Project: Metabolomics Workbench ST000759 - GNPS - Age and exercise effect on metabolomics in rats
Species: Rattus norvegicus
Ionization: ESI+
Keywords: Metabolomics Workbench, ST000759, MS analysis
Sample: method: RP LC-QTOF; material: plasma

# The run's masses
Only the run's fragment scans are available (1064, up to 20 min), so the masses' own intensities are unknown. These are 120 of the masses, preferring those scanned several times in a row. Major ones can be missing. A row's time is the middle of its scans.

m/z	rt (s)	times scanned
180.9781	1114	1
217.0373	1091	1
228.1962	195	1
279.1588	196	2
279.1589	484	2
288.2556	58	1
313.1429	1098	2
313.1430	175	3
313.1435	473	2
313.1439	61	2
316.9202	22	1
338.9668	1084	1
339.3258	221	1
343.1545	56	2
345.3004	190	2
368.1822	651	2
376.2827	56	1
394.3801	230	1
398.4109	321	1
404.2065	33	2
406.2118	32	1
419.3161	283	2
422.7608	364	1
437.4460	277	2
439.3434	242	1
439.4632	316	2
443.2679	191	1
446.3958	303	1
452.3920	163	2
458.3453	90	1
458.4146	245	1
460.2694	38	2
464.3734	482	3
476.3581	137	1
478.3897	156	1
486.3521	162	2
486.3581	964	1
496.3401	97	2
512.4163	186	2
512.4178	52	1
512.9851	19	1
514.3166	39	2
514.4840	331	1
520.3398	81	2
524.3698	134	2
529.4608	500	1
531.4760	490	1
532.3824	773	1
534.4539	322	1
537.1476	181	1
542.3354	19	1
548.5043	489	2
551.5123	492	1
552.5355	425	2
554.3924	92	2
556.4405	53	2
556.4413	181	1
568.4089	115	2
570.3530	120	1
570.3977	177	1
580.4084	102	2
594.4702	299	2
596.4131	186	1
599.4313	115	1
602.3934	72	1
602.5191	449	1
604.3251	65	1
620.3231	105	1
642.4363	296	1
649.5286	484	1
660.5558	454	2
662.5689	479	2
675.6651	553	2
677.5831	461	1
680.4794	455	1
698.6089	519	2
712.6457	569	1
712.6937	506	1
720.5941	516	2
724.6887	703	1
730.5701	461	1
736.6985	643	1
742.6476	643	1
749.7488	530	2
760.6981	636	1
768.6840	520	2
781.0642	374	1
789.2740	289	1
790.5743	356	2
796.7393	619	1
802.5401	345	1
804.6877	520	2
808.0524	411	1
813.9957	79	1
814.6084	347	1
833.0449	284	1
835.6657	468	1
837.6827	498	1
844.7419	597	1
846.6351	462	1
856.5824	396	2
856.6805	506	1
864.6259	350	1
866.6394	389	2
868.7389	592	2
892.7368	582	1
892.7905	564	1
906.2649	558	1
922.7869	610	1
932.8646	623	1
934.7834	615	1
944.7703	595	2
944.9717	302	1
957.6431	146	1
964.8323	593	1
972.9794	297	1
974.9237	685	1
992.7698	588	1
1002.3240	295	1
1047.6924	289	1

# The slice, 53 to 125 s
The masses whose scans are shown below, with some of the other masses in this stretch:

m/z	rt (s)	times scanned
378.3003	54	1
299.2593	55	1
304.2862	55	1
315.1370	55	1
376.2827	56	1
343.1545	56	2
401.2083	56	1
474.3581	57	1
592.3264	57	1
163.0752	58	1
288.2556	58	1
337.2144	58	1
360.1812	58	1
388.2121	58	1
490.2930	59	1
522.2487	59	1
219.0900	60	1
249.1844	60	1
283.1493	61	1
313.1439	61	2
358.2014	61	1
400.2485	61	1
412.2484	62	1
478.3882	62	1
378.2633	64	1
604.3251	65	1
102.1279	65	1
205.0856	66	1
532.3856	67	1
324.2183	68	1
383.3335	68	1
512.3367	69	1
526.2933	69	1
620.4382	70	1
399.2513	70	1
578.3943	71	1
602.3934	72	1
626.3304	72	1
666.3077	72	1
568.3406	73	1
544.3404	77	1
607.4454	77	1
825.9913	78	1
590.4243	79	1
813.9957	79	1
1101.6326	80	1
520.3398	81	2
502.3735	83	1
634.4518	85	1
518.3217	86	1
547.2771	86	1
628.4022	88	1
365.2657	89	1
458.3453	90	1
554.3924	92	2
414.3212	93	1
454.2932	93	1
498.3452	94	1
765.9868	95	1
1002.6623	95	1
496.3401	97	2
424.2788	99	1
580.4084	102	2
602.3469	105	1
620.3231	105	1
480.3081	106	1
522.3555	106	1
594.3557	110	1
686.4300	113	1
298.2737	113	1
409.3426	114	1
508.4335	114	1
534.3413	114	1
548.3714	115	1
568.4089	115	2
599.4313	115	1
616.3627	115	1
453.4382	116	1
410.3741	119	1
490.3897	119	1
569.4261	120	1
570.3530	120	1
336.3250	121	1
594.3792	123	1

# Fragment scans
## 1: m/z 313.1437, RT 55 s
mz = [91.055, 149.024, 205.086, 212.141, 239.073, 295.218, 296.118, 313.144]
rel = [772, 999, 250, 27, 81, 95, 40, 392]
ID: [M+H]+ of C19H20O4; probably Benzyl butyl phthalate, CCCCOC(=O)c1ccccc1C(=O)OCc1ccccc1 or a near isomer. Class: Benzene and substituted derivatives.
Peak formulas, by exact mass: 91.055 C7H7+; 149.024 C8H5O3+; 205.086 C12H13O3+; 313.144 C19H21O4+ (precursor)
Structure candidates for C19H20O4 [M+H]+, most likely first: Benzyl butyl phthalate, CCCCOC(=O)c1ccccc1C(=O)OCc1ccccc1, p=0.45; other, p=0.55

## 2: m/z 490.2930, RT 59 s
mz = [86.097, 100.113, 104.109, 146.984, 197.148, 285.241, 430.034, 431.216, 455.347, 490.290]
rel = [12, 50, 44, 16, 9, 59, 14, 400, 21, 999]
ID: [M+Na]+ of LPC 14:0, C22H46NO7P.
Peak formulas, by exact mass: 100.113 C6H14N+; 431.216 C19H37NaO7P+; 490.290 C22H46NNaO7P+ (precursor)

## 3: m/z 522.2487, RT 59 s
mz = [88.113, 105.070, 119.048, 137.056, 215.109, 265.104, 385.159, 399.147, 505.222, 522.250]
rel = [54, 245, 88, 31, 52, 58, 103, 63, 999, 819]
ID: Neutral losses: NH3 to 505.222. Fragments with one fitting formula: 105.070 C8H9+, 88.113 C5H14N+.

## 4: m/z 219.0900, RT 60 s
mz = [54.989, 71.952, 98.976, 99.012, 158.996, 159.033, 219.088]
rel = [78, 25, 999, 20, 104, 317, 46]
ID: Likely metal adduct ion.

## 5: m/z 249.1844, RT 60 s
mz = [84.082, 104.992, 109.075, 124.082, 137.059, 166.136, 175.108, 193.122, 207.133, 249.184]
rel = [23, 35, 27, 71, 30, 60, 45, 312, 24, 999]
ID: Tentative composition C16H25O2+.
Peak formulas, by exact mass: 193.122 C12H17O2+; 249.184 C16H25O2+ (precursor)
Structure candidates for C16H24O2 [M+H]+, most likely first: 3',5'-Bis(tert-butyl)-4'-hydroxyacetophenone, CC(=O)c1cc(C(C)(C)C)c(O)c(C(C)(C)C)c1, p=0.10; 2,5-bis(3-methylbutyl)cyclohexa-2,5-diene-1,4-dione, CC(C)CCC1=CC(=O)C(CCC(C)C)=CC1=O, p=0.03; other, p=0.87

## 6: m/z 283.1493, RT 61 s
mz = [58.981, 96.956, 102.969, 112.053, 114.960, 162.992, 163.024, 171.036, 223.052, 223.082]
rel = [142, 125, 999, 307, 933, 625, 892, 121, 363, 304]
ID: C12H28O3PS+; most likely C12H27O3PS as [M+H]+. No structure assigned. Much of the strong signal is not assigned to this ion.

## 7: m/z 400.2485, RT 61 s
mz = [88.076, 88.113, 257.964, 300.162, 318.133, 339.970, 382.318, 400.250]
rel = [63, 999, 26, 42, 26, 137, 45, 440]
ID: C22H35NNaO4+; most likely C22H35NO4 as [M+Na]+. No structure assigned. This ion alone may not settle the call.
Peak formulas, by exact mass: 88.076 C4H10NO+; 88.113 C5H14N+; 400.250 C22H35NNaO4+ (precursor)

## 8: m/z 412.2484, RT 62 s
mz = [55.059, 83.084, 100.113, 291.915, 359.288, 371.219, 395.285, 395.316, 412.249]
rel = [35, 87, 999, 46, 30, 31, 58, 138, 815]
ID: Formula candidates: C25H34NO4+ 0.31. Fragments with one fitting formula: 100.113 C6H14N+.

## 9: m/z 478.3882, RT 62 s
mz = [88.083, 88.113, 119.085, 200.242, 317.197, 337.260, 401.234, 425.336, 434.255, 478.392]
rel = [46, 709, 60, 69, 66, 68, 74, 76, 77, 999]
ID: Tentative composition C29H52NO4+. A better scan would help confirm this.
Peak formulas, by exact mass: 88.113 C5H14N+; 119.085 C9H11+; 478.392 C29H52NO4+ (precursor)

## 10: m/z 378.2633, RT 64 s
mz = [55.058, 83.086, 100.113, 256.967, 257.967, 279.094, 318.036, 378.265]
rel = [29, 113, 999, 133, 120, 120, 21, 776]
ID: C22H36NO4+; most likely C22H35NO4 as [M+H]+. No structure assigned. Class: Benzene and substituted derivatives.
Peak formulas, by exact mass: 83.086 C6H11+; 100.113 C6H14N+; 378.265 C22H36NO4+ (precursor)

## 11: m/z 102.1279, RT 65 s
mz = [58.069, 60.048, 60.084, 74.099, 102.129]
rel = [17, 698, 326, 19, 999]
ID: Tentative composition C6H16N+.

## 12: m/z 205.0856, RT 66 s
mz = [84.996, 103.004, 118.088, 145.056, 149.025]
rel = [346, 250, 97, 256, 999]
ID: Tentative composition C12H13O3+. A better scan would help confirm this. Much of the strong signal is not assigned to this ion.

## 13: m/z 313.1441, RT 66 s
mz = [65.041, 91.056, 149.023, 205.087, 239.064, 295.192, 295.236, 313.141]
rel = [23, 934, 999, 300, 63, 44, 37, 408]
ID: [M+H]+ of C19H20O4; probably Benzyl butyl phthalate, CCCCOC(=O)c1ccccc1C(=O)OCc1ccccc1 or a near isomer. Class: Benzene and substituted derivatives. A better scan would help confirm this.
Peak formulas, by exact mass: 149.023 C8H5O3+; 205.087 C12H13O3+; 313.141 C19H21O4+ (precursor)

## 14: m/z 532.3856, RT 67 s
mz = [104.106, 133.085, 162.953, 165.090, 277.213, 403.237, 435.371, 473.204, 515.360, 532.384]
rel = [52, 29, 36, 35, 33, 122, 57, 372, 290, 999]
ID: Tentative composition C28H54NO8+. A better scan would help confirm this.

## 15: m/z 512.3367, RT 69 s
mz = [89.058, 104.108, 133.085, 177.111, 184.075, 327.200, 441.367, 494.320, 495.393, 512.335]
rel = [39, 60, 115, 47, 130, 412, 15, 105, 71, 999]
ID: Tentative composition C24H51NO8P+.

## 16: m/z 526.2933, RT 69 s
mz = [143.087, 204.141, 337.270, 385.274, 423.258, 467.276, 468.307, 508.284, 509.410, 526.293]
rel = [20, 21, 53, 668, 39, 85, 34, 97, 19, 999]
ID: Fragments are those of a lysophosphatidylethanolamine. Mass fits LPE 22:6, C27H44NO7P, as [M+H]+.
Peak formulas, by exact mass: 385.274 C25H37O3+; 508.284 C27H43NO6P+; 526.293 C27H45NO7P+ (precursor)

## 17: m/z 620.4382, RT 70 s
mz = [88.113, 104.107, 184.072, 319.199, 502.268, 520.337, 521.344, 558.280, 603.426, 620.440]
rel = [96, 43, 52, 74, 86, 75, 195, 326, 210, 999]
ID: The ion is C32H62NO10+. A better scan would help confirm this.

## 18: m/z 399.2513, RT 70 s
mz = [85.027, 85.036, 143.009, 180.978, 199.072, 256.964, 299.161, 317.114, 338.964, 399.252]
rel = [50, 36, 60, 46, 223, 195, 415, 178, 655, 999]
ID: Tentative composition C18H40O7P+.

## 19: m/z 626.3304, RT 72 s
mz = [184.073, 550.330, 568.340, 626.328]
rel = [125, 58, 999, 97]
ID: Formula candidates: C28H53NO12P+ 0.09.

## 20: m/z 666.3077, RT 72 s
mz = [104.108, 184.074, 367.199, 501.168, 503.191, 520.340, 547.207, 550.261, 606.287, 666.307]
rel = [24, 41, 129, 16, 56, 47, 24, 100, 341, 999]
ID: Neutral losses: C2H4O2 to 606.287. Fragments with one fitting formula: 104.108 C5H14NO+.

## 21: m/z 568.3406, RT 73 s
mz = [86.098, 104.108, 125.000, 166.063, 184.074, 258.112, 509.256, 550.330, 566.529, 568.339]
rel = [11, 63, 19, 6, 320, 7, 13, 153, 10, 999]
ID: lysophosphatidylcholine; LPC 22:6; C30H50NO7P; [M+H]+.
Peak formulas, by exact mass: 104.108 C5H14NO+; 125.000 C2H6O4P+; 184.074 C5H15NO4P+; 550.330 C30H49NO6P+; 568.339 C30H51NO7P+ (precursor)

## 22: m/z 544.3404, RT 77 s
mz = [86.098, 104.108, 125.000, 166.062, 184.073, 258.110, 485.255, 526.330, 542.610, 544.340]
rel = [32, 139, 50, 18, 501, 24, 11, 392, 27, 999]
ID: Level 3: LPC 20:4 | C28H50NO7P | [M+H]+.
Peak formulas, by exact mass: 86.098 C5H12N+; 104.108 C5H14NO+; 125.000 C2H6O4P+; 184.073 C5H15NO4P+; 258.110 C8H21NO6P+; 526.330 C28H49NO6P+; 544.340 C28H51NO7P+ (precursor)

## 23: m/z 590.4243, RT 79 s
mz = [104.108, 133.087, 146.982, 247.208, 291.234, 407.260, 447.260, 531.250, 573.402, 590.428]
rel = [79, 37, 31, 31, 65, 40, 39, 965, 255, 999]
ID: The ion is C31H60NO9+.

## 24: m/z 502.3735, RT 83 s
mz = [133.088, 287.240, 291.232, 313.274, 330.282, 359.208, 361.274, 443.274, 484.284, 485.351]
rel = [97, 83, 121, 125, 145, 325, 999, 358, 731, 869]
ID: Tentative composition C27H52NO7+. A better scan would help confirm this.

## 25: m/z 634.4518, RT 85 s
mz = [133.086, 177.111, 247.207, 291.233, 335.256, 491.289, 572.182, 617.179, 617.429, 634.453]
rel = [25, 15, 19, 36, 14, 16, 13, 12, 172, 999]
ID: [M+NH4]+ of C33H60O10; best candidate, uncertain: Nonoxynol-9, CCCCCCCCCc1ccc(OCCOCCOCCOCCOCCOCCOCCOCCOCCO)cc1. Class: Phenol ethers.
Peak formulas, by exact mass: 133.086 C6H13O3+; 177.111 C8H17O4+; 247.207 C17H27O+; 291.233 C19H31O2+; 335.256 C21H35O3+; 491.289 C24H43O10+; 617.429 C33H61O10+; 634.453 C33H64NO10+ (precursor)
Structure candidates for C33H60O10 [M+NH4]+, most likely first: Nonoxynol-9, CCCCCCCCCc1ccc(OCCOCCOCCOCCOCCOCCOCCOCCOCCO)cc1, p=0.64; CCC(C)CCC(CC)c1ccc(OCCOCCOCCOCCOCCOCCOCCOCCOCCO)cc1, p=0.07; CCC(C)CC(C)(CC)c1ccc(OCCOCCOCCOCCOCCOCCOCCOCCOCCO)cc1, p=0.06; CCCCCCC(C)(C)c1ccc(OCCOCCOCCOCCOCCOCCOCCOCCOCCO)cc1, p=0.04; other, p=0.19

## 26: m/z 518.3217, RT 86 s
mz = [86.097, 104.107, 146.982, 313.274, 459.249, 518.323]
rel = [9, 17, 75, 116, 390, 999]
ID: Tentatively the lipid LPC 16:0 (C24H50NO7P, [M+Na]+).
Peak formulas, by exact mass: 104.107 C5H14NO+; 146.982 C2H5NaO4P+; 313.274 C19H37O3+; 459.249 C21H41NaO7P+; 518.323 C24H50NNaO7P+ (precursor)

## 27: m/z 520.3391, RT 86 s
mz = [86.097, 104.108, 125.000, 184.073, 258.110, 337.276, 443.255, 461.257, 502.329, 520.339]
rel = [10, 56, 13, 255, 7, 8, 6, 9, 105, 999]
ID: LPC 18:2, C26H50NO7P, [M+H]+; lysophosphatidylcholine by its class-specific fragments.
Peak formulas, by exact mass: 104.108 C5H14NO+; 125.000 C2H6O4P+; 184.073 C5H15NO4P+; 502.329 C26H49NO6P+; 520.339 C26H51NO7P+ (precursor)

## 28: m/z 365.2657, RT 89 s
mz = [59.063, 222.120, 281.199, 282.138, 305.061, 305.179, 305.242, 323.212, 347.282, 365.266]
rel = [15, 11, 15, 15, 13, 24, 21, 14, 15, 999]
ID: Not annotated.

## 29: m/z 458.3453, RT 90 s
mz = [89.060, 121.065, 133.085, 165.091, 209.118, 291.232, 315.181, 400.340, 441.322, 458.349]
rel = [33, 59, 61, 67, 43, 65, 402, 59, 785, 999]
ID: C25H48NO6+; most likely C25H44O6 as [M+NH4]+. No structure assigned. Class: Benzene and substituted derivatives.
Peak formulas, by exact mass: 121.065 C8H9O+; 165.091 C10H13O2+; 209.118 C12H17O3+; 315.181 C16H27O6+; 400.340 C23H46NO4+; 441.322 C25H45O6+; 458.349 C25H48NO6+ (precursor)
Structure candidates for C25H44O6 [M+NH4]+, most likely first: CCCCCCC(C)(C)c1ccc(OCCOCCOCCOCCOCCO)cc1, p=0.50; CCCCCCCCCc1ccc(OCCOCCOCCOCCOCCO)cc1, p=0.06; CCC(C)CCC(CC)c1ccc(OCCOCCOCCOCCOCCO)cc1, p=0.04; CCCCCC(C)(CC)c1ccc(OCCOCCOCCOCCOCCO)cc1, p=0.04; other, p=0.36

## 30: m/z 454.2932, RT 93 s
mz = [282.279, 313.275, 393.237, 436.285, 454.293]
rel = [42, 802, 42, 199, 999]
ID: Lipid: LPE 16:0 (C21H44NO7P, [M+H]+).
Peak formulas, by exact mass: 282.279 C18H36NO+; 313.275 C19H37O3+; 436.285 C21H43NO6P+; 454.293 C21H45NO7P+ (precursor)

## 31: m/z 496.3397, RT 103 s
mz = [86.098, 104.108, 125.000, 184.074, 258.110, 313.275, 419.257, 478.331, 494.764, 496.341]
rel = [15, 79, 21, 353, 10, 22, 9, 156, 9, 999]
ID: lysophosphatidylcholine; LPC 16:0; C24H50NO7P; [M+H]+.
Peak formulas, by exact mass: 86.098 C5H12N+; 104.108 C5H14NO+; 125.000 C2H6O4P+; 184.074 C5H15NO4P+; 313.275 C19H37O3+; 478.331 C24H49NO6P+; 496.341 C24H51NO7P+ (precursor)

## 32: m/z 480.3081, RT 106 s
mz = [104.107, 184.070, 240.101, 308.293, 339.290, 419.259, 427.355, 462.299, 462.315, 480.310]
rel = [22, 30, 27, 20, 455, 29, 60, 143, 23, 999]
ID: The ion is C23H47NO7P+. Class: Glycerophospholipids.
Peak formulas, by exact mass: 104.107 C5H14NO+; 308.293 C20H38NO+; 339.290 C21H39O3+; 419.259 C21H40O6P+; 462.299 C23H45NO6P+; 480.310 C23H47NO7P+ (precursor)

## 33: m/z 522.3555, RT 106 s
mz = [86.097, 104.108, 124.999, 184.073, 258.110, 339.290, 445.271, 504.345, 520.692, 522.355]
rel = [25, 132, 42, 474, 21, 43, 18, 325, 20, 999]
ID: Level 3: LPC 18:1 | C26H52NO7P | [M+H]+.
Peak formulas, by exact mass: 86.097 C5H12N+; 104.108 C5H14NO+; 124.999 C2H6O4P+; 184.073 C5H15NO4P+; 258.110 C8H21NO6P+; 339.290 C21H39O3+; 504.345 C26H51NO6P+; 522.355 C26H53NO7P+ (precursor)

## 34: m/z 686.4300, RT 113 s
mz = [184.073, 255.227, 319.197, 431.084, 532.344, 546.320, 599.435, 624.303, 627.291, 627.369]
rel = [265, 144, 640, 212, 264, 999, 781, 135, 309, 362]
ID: Not annotated.

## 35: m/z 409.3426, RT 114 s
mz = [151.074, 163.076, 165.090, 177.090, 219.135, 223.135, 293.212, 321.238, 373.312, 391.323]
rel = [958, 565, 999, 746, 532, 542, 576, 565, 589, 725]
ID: No annotation.

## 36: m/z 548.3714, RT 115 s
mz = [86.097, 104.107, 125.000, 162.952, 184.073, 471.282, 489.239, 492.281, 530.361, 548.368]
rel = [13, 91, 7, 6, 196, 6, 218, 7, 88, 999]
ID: [M+H]+ of LPC 20:2, C28H54NO7P (rule-based lipid annotation).
Peak formulas, by exact mass: 86.097 C5H12N+; 104.107 C5H14NO+; 184.073 C5H15NO4P+; 530.361 C28H53NO6P+; 548.368 C28H55NO7P+ (precursor)

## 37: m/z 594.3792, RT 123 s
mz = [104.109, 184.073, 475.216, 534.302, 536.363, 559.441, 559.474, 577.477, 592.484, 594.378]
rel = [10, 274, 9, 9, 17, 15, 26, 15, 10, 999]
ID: Tentatively the lipid PC 21:1;O (C29H56NO9P, [M+H]+).
Peak formulas, by exact mass: 184.073 C5H15NO4P+; 594.378 C29H57NO9P+ (precursor)

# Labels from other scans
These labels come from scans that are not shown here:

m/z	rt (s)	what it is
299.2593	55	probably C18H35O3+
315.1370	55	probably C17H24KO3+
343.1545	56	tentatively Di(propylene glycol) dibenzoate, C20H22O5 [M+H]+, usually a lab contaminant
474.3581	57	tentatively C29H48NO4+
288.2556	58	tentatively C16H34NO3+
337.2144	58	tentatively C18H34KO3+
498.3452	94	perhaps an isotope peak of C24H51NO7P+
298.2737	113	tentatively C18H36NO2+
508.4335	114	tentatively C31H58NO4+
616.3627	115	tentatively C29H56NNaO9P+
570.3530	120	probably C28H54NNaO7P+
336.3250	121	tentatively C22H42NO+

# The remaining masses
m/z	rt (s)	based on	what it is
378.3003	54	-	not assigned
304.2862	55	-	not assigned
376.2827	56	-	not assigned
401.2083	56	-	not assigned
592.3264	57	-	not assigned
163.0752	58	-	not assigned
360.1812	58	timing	probably [M+NH4]+ of the molecule that gives 343.1545 (tentatively Di(propylene glycol) dibenzoate), usually a lab contaminant
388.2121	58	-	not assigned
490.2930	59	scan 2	LPC 14:0, C22H46NO7P [M+Na]+
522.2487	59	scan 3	not assigned
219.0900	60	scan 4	probably a metal adduct ion
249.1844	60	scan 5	tentatively C16H25O2+
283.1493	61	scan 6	probably C12H27O3PS [M+H]+ (the spectrum may be mixed)
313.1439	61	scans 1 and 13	likely Benzyl butyl phthalate or an isomer, C19H20O4 [M+H]+, usually a lab contaminant
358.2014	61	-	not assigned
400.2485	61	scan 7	probably C22H35NO4 [M+Na]+
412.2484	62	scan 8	not assigned
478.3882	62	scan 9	tentatively C29H52NO4+
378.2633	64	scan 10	probably C22H35NO4 [M+H]+
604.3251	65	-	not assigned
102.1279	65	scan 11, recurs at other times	tentatively C6H16N+ (perhaps background, or a peak's tail)
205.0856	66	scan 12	tentatively C12H13O3+ (the spectrum may be mixed)
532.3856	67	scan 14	tentatively C28H54NO8+
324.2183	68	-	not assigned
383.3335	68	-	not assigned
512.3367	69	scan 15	tentatively C24H51NO8P+
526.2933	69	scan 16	LPE 22:6, C27H44NO7P [M+H]+
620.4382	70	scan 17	probably C32H62NO10+
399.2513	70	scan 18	tentatively C18H40O7P+
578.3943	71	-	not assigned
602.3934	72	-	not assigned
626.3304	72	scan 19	not assigned
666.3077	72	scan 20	not assigned
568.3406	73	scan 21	LPC 22:6, C30H50NO7P [M+H]+
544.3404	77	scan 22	LPC 20:4, C28H50NO7P [M+H]+
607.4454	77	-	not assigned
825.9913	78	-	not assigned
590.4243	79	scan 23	probably C31H60NO9+
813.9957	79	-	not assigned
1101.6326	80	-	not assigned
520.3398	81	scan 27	LPC 18:2, C26H50NO7P [M+H]+
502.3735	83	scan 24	tentatively C27H52NO7+
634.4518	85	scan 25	tentatively Nonoxynol-9, C33H60O10 [M+NH4]+, usually a lab contaminant
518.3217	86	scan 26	tentatively LPC 16:0, C24H50NO7P [M+Na]+
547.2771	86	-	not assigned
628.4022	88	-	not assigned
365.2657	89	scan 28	not assigned
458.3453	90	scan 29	probably C25H44O6 [M+NH4]+
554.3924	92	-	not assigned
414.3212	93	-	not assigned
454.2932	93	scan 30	LPE 16:0, C21H44NO7P [M+H]+
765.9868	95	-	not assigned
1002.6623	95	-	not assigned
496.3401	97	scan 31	LPC 16:0, C24H50NO7P [M+H]+
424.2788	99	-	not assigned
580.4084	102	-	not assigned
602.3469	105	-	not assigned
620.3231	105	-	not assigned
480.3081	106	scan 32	C23H47NO7P+
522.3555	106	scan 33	LPC 18:1, C26H52NO7P [M+H]+
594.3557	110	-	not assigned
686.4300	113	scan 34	not assigned
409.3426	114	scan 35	not assigned
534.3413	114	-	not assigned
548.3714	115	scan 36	LPC 20:2, C28H54NO7P [M+H]+
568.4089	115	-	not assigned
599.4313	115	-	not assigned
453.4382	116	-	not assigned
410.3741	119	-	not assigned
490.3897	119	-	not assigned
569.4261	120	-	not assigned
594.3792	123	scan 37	tentatively PC 21:1;O, C29H56NO9P [M+H]+

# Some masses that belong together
- At 56 s, 2 masses probably come from one molecule, tentatively Di(propylene glycol) dibenzoate (C20H22O5), usually a lab contaminant: 343.1545 [M+H]+ and 360.1812 [M+NH4]+.